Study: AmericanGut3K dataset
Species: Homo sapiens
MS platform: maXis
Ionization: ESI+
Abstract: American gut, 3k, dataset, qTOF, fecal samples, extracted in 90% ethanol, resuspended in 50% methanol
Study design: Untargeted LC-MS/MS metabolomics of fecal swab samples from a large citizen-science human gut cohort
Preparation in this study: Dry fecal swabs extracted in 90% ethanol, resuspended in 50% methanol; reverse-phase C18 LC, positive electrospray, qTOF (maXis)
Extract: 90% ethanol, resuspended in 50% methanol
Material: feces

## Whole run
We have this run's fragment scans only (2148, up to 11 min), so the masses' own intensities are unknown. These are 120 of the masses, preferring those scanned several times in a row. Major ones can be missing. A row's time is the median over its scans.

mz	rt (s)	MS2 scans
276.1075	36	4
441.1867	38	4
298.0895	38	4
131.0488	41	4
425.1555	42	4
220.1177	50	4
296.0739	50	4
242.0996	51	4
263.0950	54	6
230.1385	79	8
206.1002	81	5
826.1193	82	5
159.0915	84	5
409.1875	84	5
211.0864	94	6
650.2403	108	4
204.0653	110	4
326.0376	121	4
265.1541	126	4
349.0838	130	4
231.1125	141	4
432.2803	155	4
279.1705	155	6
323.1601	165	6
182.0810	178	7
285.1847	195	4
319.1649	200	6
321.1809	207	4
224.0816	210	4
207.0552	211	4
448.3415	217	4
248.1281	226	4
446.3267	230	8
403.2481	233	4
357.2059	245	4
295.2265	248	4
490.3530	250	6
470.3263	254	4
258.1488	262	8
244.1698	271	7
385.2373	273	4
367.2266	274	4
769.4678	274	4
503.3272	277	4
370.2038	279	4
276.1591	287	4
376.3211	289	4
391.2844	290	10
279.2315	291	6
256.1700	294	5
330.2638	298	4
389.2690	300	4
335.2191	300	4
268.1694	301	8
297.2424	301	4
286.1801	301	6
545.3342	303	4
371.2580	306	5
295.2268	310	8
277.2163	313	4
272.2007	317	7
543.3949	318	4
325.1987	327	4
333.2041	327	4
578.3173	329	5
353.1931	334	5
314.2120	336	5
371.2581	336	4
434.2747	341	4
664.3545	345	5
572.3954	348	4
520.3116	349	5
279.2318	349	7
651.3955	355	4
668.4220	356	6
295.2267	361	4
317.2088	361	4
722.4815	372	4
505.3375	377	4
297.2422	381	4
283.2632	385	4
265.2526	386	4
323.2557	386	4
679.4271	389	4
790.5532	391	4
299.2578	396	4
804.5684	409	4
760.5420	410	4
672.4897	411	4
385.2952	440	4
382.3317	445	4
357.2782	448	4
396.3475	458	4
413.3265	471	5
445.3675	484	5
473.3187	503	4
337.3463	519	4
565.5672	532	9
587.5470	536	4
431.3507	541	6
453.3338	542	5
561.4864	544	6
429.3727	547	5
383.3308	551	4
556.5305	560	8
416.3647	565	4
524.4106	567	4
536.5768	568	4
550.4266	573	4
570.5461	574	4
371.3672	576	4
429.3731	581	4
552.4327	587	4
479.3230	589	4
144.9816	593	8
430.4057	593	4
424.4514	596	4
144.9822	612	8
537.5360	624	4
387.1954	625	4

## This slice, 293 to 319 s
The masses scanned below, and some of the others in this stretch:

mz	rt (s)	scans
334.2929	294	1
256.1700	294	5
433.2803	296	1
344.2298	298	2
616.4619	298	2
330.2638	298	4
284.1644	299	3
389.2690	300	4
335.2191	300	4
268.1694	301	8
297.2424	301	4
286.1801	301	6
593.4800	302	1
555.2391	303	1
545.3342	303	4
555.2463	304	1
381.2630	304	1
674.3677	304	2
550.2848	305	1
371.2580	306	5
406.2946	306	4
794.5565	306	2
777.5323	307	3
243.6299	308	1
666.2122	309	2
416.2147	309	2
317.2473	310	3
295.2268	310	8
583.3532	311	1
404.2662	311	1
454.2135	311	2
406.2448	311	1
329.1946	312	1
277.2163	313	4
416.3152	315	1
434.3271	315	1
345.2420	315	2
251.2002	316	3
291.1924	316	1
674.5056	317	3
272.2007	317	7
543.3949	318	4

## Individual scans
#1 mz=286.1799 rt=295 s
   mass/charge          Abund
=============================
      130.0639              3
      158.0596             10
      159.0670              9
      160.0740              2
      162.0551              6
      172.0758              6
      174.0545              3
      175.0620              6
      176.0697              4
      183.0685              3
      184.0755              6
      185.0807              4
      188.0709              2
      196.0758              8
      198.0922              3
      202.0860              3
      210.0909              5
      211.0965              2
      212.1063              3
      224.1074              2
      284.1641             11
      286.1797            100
C18H24NO2+ fits the precursor's mass; [M+H]+ of C18H23NO2. Structure not assigned.
Annotated peaks:
- 286.1797: C18H24NO2+ (precursor)
- 224.1074: C15H14NO+
- 212.1063: C14H14NO+ (C4H10O lost)
- 202.0860: C12H12NO2+ (C6H12 lost)
- 188.0709: C11H10NO2+ (C7H14 lost)
- 184.0755: C12H10NO+
- 183.0685: C12H9NO+•
- 176.0697: C10H10NO2+
- 175.0620: C10H9NO2+•
- 174.0545: C10H8NO2+
- 172.0758: C11H10NO+
- 162.0551: C9H8NO2+
- 159.0670: C10H9NO+•
- 158.0596: C10H8NO+
- 130.0639: C9H8N+

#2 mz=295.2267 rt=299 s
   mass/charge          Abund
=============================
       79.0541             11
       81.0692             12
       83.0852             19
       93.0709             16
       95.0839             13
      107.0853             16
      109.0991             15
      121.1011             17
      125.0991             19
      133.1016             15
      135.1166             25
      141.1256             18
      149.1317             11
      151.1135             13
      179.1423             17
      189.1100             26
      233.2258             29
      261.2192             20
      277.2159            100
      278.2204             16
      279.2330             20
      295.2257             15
Composition C18H31O3+; not identified further.
Annotated peaks:
- 295.2257: C18H31O3+ (precursor)
- 277.2159: C18H29O2+ (H2O lost)
- 233.2258: C17H29+ (CH2O3 lost)
- 179.1423: C12H19O+
- 149.1317: C11H17+
- 135.1166: C10H15+
- 133.1016: C10H13+
- 121.1011: C9H13+
- 107.0853: C8H11+
- 83.0852: C6H11+
- 81.0692: C6H9+
- 79.0541: C6H7+

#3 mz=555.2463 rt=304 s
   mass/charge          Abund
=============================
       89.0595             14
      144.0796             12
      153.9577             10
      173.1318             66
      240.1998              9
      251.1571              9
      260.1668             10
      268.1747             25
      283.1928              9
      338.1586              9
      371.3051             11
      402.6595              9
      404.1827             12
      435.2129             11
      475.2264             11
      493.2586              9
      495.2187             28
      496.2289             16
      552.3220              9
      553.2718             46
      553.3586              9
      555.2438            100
Low-mass fragments fit 173.1318 C13H17+, 89.0595 C4H9O2+. No confident formula. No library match.

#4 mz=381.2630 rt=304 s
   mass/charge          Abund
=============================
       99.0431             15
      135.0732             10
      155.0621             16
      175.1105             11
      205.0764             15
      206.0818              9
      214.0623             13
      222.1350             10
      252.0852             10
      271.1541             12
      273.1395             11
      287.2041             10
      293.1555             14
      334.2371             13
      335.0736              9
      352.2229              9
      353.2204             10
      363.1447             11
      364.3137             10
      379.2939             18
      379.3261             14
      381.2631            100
Best ion formula, uncertain: C22H37O5+.

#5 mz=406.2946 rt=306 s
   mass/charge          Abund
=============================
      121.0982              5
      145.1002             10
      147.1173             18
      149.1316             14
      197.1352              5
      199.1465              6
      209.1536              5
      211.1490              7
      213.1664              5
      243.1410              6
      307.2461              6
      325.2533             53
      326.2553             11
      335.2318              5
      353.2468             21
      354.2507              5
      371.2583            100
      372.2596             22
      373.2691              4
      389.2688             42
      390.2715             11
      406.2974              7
Ion C24H40NO4+, likely [M+NH4]+ of C24H36O4; structure open. Class: Steroids and steroid derivatives.
Candidates for C24H36O4 [M+NH4]+, with the chance of each:
- 3,12-Diketocholanic acid, CC(CCC(=O)O)C1CCC2C3CCC4CC(=O)CCC4(C)C3CC(=O)C12C, p=45%
- 3,7-Diketocholanic acid, CC(CCC(=O)O)C1CCC2C3C(=O)CC4CC(=O)CCC4(C)C3CCC12C, p=7%
- something else, p=48%
Annotated peaks:
- 406.2974: C24H40NO4+ (precursor)
- 389.2688: C24H37O4+ (NH3 lost)
- 371.2583: C24H35O3+ (H2O + NH3 lost)
- 353.2468: C24H33O2+ (2 H2O + NH3 lost)
- 209.1536: C13H21O2+
- 149.1316: C11H17+
- 147.1173: C11H15+
- 145.1002: C11H13+

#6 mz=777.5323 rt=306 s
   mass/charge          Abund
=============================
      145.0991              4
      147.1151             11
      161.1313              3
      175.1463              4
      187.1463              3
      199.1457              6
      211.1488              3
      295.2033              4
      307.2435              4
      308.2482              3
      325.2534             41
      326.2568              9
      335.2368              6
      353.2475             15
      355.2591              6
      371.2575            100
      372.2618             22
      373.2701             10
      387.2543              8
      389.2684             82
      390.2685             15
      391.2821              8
Composition C48H73O8+; not identified further. Class: Steroids and steroid derivatives.
Annotated peaks:
- 391.2821: C24H39O4+
- 389.2684: C24H37O4+
- 371.2575: C24H35O3+
- 353.2475: C24H33O2+
- 335.2368: C24H31O+

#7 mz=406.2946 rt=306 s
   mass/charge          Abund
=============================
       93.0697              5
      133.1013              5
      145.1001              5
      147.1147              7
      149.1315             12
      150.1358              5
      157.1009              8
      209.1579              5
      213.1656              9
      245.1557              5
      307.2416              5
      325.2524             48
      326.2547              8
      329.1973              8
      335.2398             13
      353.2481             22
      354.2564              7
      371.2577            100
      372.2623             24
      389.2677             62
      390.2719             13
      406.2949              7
Ion C24H40NO4+, likely [M+NH4]+ of C24H36O4; structure open. Class: Steroids and steroid derivatives.
Candidates for C24H36O4 [M+NH4]+, with the chance of each:
- 3,12-Diketocholanic acid, CC(CCC(=O)O)C1CCC2C3CCC4CC(=O)CCC4(C)C3CC(=O)C12C, p=40%
- 3,7-Diketocholanic acid, CC(CCC(=O)O)C1CCC2C3C(=O)CC4CC(=O)CCC4(C)C3CCC12C, p=3%
- something else, p=57%
Annotated peaks:
- 406.2949: C24H40NO4+ (precursor)
- 389.2677: C24H37O4+ (NH3 lost)
- 371.2577: C24H35O3+ (H2O + NH3 lost)
- 353.2481: C24H33O2+ (2 H2O + NH3 lost)
- 325.2524: C23H33O+
- 307.2416: C23H31+
- 157.1009: C12H13+
- 149.1315: C11H17+
- 145.1001: C11H13+
- 133.1013: C10H13+
- 93.0697: C7H9+

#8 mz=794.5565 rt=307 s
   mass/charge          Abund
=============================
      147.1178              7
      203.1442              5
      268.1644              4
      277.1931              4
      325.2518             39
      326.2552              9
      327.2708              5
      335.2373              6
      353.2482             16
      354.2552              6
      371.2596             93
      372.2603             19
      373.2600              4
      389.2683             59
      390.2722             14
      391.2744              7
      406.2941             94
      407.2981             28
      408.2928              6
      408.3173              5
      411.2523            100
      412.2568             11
Elutes with scan 5, and the two masses fit one molecule, C24H36O4, as [M+NH4]+ there and [2M+NH4]+ here. That would make the ion C48H76NO8+.
Annotated peaks:
- 411.2523: C26H35O4+
- 406.2941: C24H40NO4+
- 389.2683: C24H37O4+
- 371.2596: C27H33N+•
- 353.2482: C24H33O2+
- 335.2373: C24H31O+
- 325.2518: C23H33O+

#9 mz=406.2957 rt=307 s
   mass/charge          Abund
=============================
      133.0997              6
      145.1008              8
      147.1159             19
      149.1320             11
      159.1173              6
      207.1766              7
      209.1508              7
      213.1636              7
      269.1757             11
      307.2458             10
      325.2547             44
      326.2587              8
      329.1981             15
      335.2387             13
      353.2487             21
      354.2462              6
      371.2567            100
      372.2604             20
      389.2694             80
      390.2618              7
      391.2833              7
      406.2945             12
Ion C24H40NO4+, likely [M+NH4]+ of C24H36O4; structure open. Class: Steroids and steroid derivatives.
Candidates for C24H36O4 [M+NH4]+, with the chance of each:
- 3,12-Diketocholanic acid, CC(CCC(=O)O)C1CCC2C3CCC4CC(=O)CCC4(C)C3CC(=O)C12C, p=40%
- 3,7-Diketocholanic acid, CC(CCC(=O)O)C1CCC2C3C(=O)CC4CC(=O)CCC4(C)C3CCC12C, p=3%
- something else, p=57%
Annotated peaks:
- 406.2945: C24H40NO4+ (precursor)
- 390.2618: C23H36NO4+ (CH4 lost)
- 389.2694: C24H37O4+ (NH3 lost)
- 371.2567: C24H35O3+ (H2O + NH3 lost)
- 213.1636: C16H21+
- 159.1173: C12H15+
- 149.1320: C11H17+
- 147.1159: C11H15+
- 145.1008: C11H13+

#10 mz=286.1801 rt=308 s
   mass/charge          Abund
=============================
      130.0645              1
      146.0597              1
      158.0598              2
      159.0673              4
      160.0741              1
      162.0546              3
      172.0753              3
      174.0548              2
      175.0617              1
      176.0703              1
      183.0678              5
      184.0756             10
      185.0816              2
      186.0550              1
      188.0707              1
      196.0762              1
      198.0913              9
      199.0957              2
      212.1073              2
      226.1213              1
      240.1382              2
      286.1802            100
[M+H]+ of C18H23NO2; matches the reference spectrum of CCCCCC=CCc1c(C)c(O)c2ccccc2[n+]1[O-].
Annotated peaks:
- 286.1802: C18H24NO2+ (precursor)
- 240.1382: C16H18NO+ (C2H6O lost)
- 226.1213: C15H16NO+ (C3H8O lost)
- 212.1073: C14H14NO+ (C4H10O lost)
- 198.0913: C13H12NO+ (C5H12O lost)
- 188.0707: C11H10NO2+ from *Cc1c(C)c(O)c2ccccc2[n+]1[O-]
- 186.0550: C11H8NO2+
- 184.0756: C12H10NO+
- 183.0678: C12H9NO+•
- 176.0703: C10H10NO2+ from *c1c(C)c(O)c2ccccc2[n+]1[O-]
- 174.0548: C10H8NO2+ from *c1c(C)c(O)c2ccccc2[n+]1[O-]
- 172.0753: C11H10NO+
- 162.0546: C9H8NO2+
- 159.0673: C10H9NO+•
- 158.0598: C10H8NO+
- 146.0597: C9H8NO+
- 130.0645: C9H8N+

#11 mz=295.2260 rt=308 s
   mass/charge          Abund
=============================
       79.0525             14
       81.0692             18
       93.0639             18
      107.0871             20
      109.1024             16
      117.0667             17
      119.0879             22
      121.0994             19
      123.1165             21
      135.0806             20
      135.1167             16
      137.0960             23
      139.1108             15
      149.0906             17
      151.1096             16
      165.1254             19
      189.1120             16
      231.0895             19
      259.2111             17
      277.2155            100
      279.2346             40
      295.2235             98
Precursor loses H2O to 277.2155. Low-mass fragments fit 137.0960 C9H13O+, 135.1167 C10H15+, 135.0806 C9H11O+, 123.1165 C9H15+, 81.0692 C6H9+. No confident formula. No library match.

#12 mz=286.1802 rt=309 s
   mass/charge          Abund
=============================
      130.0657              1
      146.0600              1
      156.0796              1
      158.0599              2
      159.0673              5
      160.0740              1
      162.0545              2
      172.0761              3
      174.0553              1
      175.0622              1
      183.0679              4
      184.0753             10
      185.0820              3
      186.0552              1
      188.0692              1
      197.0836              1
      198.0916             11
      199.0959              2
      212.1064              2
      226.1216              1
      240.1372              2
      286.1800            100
C18H23NO2, [M+H]+, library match (level 2). SMILES C(=CCCCCC)Cc1c(C)c(O)c2ccccc2[n+]1[O-].
Annotated peaks:
- 286.1800: C18H24NO2+ (precursor)
- 240.1372: C16H18NO+ (C2H6O lost)
- 226.1216: C15H16NO+ (C3H8O lost)
- 212.1064: C14H14NO+ (C4H10O lost)
- 198.0916: C13H12NO+ (C5H12O lost)
- 186.0552: C11H8NO2+
- 184.0753: C12H10NO+
- 183.0679: C12H9NO+•
- 175.0622: C10H9NO2+•
- 174.0553: C10H8NO2+ from *c1c(C)c(O)c2ccccc2[n+]1[O-]
- 172.0761: C11H10NO+
- 162.0545: C9H8NO2+
- 159.0673: C10H9NO+•
- 158.0599: C10H8NO+
- 156.0796: C11H10N+
- 146.0600: C9H8NO+
- 130.0657: C9H8N+

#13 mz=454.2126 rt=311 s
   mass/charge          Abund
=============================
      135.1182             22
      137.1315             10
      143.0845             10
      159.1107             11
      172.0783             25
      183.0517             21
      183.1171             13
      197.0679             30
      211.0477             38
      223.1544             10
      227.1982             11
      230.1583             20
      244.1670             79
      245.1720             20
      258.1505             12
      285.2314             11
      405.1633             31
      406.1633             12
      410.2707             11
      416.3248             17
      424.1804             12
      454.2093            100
Low-mass fragments fit 137.1315 C10H17+. No confident formula. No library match.

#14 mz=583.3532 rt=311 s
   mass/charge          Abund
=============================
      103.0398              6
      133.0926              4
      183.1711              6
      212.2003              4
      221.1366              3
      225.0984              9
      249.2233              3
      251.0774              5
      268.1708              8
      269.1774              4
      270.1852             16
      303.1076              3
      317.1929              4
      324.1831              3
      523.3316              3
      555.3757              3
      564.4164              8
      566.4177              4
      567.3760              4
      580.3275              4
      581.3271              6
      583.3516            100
Precursor loses C2H4O2 to 523.3316. No confident formula. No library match.

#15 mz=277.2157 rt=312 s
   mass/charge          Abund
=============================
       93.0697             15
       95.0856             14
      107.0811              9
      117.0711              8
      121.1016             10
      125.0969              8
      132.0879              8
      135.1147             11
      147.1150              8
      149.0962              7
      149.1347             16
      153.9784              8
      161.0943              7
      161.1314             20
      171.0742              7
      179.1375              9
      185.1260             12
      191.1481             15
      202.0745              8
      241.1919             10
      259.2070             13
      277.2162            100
Composition C18H29O2+; not identified further.

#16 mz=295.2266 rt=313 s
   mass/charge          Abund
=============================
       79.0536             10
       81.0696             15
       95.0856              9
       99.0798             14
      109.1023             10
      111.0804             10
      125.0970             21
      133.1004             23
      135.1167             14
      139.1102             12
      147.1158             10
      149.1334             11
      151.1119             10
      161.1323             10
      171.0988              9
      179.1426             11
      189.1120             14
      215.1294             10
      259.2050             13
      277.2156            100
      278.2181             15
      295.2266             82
Composition C18H31O3+; not identified further.
Annotated peaks:
- 295.2266: C18H31O3+ (precursor)
- 277.2156: C18H29O2+ (H2O lost)
- 259.2050: C18H27O+ (2 H2O lost)
- 179.1426: C12H19O+
- 161.1323: C12H17+
- 151.1119: C10H15O+
- 147.1158: C11H15+
- 135.1167: C10H15+
- 133.1004: C10H13+
- 111.0804: C7H11O+
- 99.0798: C6H11O+
- 95.0856: C7H11+
- 81.0696: C6H9+
- 79.0536: C6H7+

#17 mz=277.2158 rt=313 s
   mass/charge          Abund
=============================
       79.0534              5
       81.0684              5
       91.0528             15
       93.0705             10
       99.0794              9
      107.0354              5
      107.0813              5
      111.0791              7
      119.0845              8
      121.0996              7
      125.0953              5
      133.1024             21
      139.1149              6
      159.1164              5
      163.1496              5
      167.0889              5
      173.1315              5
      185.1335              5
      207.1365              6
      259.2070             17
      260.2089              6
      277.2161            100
Composition C18H29O2+; not identified further.

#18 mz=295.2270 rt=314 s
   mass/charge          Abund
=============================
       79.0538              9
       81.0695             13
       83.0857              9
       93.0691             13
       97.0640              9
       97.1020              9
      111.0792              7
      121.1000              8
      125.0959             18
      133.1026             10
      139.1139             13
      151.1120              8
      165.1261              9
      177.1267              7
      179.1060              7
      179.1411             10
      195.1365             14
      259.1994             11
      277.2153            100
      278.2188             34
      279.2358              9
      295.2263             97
Composition C18H31O3+; not identified further.
Annotated peaks:
- 295.2263: C18H31O3+ (precursor)
- 277.2153: C18H29O2+ (H2O lost)
- 179.1060: C11H15O2+
- 177.1267: C12H17O+
- 165.1261: C11H17O+
- 151.1120: C10H15O+
- 125.0959: C8H13O+
- 121.1000: C9H13+
- 111.0792: C7H11O+
- 97.0640: C6H9O+
- 93.0691: C7H9+
- 83.0857: C6H11+
- 81.0695: C6H9+
- 79.0538: C6H7+

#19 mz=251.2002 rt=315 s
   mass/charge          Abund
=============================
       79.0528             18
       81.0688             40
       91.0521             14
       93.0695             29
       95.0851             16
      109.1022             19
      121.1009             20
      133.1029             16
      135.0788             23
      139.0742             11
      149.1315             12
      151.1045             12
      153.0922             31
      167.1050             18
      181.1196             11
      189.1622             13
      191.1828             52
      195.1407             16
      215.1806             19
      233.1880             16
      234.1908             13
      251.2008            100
Composition C16H27O2+; not identified further. This scan alone may not settle the call.

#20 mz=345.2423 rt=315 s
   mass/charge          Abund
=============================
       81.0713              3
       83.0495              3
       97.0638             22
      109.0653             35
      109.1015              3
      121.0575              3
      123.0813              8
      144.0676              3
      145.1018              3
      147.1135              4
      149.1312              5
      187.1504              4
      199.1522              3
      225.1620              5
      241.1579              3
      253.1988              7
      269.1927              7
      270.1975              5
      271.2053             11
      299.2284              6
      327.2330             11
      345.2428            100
Composition C22H33O3+; not identified further. Class: Steroids and steroid derivatives.
Candidates for C22H32O3 [M+H]+, with the chance of each:
- Testosterone propionate, CCC(=O)OC1CCC2C3CCC4=CC(=O)CCC4(C)C3CCC12C, p=26%
- 3-oxo-23,24-bisnor-4-cholenoate, CC(C(=O)O)C1CCC2C3CCC4=CC(=O)CCC4(C)C3CCC12C, p=13%
- CC12CCC(=O)C=C1CCC1(C)C2CCC2(C)C(C(=O)CO)CCC21, p=9%
- CCOC(=O)C1CCC2C3CCC4=CC(=O)CCC4(C)C3CCC12C, p=5%
- CC(=O)C1(CO)CCC2C3CCC4=CC(=O)CCC4(C)C3CCC21C, p=5%
- something else, p=42%
Annotated peaks:
- 345.2428: C22H33O3+ (precursor)
- 271.2053: C19H27O+ (C3H6O2 lost)
- 270.1975: C19H26O+•
- 241.1579: C17H21O+
- 149.1312: C11H17+
- 145.1018: C11H13+
- 109.1015: C8H13+
- 109.0653: C7H9O+
- 97.0638: C6H9O+
- 83.0495: C5H7O+

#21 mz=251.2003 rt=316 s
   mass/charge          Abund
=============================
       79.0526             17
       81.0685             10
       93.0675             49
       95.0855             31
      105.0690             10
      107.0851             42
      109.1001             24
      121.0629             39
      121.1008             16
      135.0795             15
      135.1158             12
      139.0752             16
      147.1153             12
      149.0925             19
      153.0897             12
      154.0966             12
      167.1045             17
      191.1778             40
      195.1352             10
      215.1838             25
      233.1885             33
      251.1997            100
Composition C16H27O2+; not identified further. This scan alone may not settle the call.

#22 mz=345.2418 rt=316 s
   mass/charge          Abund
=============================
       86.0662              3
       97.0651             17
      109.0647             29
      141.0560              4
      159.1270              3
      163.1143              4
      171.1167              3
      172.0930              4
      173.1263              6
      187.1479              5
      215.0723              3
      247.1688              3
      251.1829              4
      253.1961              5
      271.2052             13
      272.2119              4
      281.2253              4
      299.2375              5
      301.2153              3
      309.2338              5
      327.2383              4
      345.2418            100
Composition C22H33O3+; not identified further.
Candidates for C22H32O3 [M+H]+, with the chance of each:
- Testosterone propionate, CCC(=O)OC1CCC2C3CCC4=CC(=O)CCC4(C)C3CCC12C, p=29%
- 3-oxo-23,24-bisnor-4-cholenoate, CC(C(=O)O)C1CCC2C3CCC4=CC(=O)CCC4(C)C3CCC12C, p=11%
- something else, p=60%
Annotated peaks:
- 345.2418: C22H33O3+ (precursor)
- 301.2153: C20H29O2+ (C2H4O lost)
- 299.2375: C21H31O+ (CH2O2 lost)
- 281.2253: C21H29+ (CH2O2 + H2O lost)
- 272.2119: C19H28O+•
- 271.2052: C19H27O+ (C3H6O2 lost)
- 247.1688: C16H23O2+ (C6H10O lost)
- 187.1479: C14H19+
- 171.1167: C13H15+
- 109.0647: C7H9O+
- 97.0651: C6H9O+

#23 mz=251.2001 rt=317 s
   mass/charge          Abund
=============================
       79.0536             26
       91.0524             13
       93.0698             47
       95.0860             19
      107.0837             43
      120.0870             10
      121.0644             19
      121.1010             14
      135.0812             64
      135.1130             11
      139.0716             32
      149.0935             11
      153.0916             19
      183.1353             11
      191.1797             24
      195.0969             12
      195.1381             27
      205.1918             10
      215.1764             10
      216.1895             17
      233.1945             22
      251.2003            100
Composition C16H27O2+; not identified further.

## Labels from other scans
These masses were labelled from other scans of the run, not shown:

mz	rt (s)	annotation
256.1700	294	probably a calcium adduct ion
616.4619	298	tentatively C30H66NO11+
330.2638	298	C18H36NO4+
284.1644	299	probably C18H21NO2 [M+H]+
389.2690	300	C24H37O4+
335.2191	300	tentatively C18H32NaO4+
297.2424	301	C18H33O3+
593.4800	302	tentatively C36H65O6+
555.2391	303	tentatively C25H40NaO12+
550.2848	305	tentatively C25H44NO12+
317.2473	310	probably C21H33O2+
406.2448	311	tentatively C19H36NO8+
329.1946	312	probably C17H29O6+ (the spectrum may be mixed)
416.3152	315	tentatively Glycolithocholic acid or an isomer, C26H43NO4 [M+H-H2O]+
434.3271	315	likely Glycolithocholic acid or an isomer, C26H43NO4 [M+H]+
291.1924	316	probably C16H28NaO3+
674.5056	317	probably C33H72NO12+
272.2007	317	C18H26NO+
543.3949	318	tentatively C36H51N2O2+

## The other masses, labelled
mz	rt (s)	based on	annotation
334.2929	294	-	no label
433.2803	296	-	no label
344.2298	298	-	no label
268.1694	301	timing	probably [M+H-H2O]+ of the molecule that gives 286.1801 (putatively CCCCCC=CCc1c(C)c(O)c2ccccc2[n+]1[O-])
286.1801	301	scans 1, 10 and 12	putatively CCCCCC=CCc1c(C)c(O)c2ccccc2[n+]1[O-], C18H23NO2 [M+H]+
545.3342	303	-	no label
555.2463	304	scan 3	no label
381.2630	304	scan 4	tentatively C22H37O5+
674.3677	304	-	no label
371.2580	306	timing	probably [M+H-H2O]+ of the molecule that gives 406.2946 (C24H36O4)
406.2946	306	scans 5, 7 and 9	probably C24H36O4 [M+NH4]+
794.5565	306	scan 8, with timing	probably [2M+NH4]+ of the molecule that gives 406.2946 (C24H36O4)
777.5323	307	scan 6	C48H73O8+
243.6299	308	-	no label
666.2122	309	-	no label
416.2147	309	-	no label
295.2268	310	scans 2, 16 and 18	C18H31O3+
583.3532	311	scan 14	no label
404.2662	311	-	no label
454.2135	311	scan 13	no label
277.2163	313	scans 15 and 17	probably C18H29O2+
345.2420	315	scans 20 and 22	C22H33O3+
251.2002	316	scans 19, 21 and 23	probably C16H27O2+

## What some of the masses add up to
- At 301 s, 2 masses probably come from one molecule, putatively CCCCCC=CCc1c(C)c(O)c2ccccc2[n+]1[O-] (C18H23NO2): 286.1801 [M+H]+ and 268.1694 [M+H-H2O]+.
- At 306 s, 3 masses probably come from one molecule, C24H36O4: 406.2946 [M+NH4]+, 371.2580 [M+H-H2O]+ and 794.5565 [2M+NH4]+.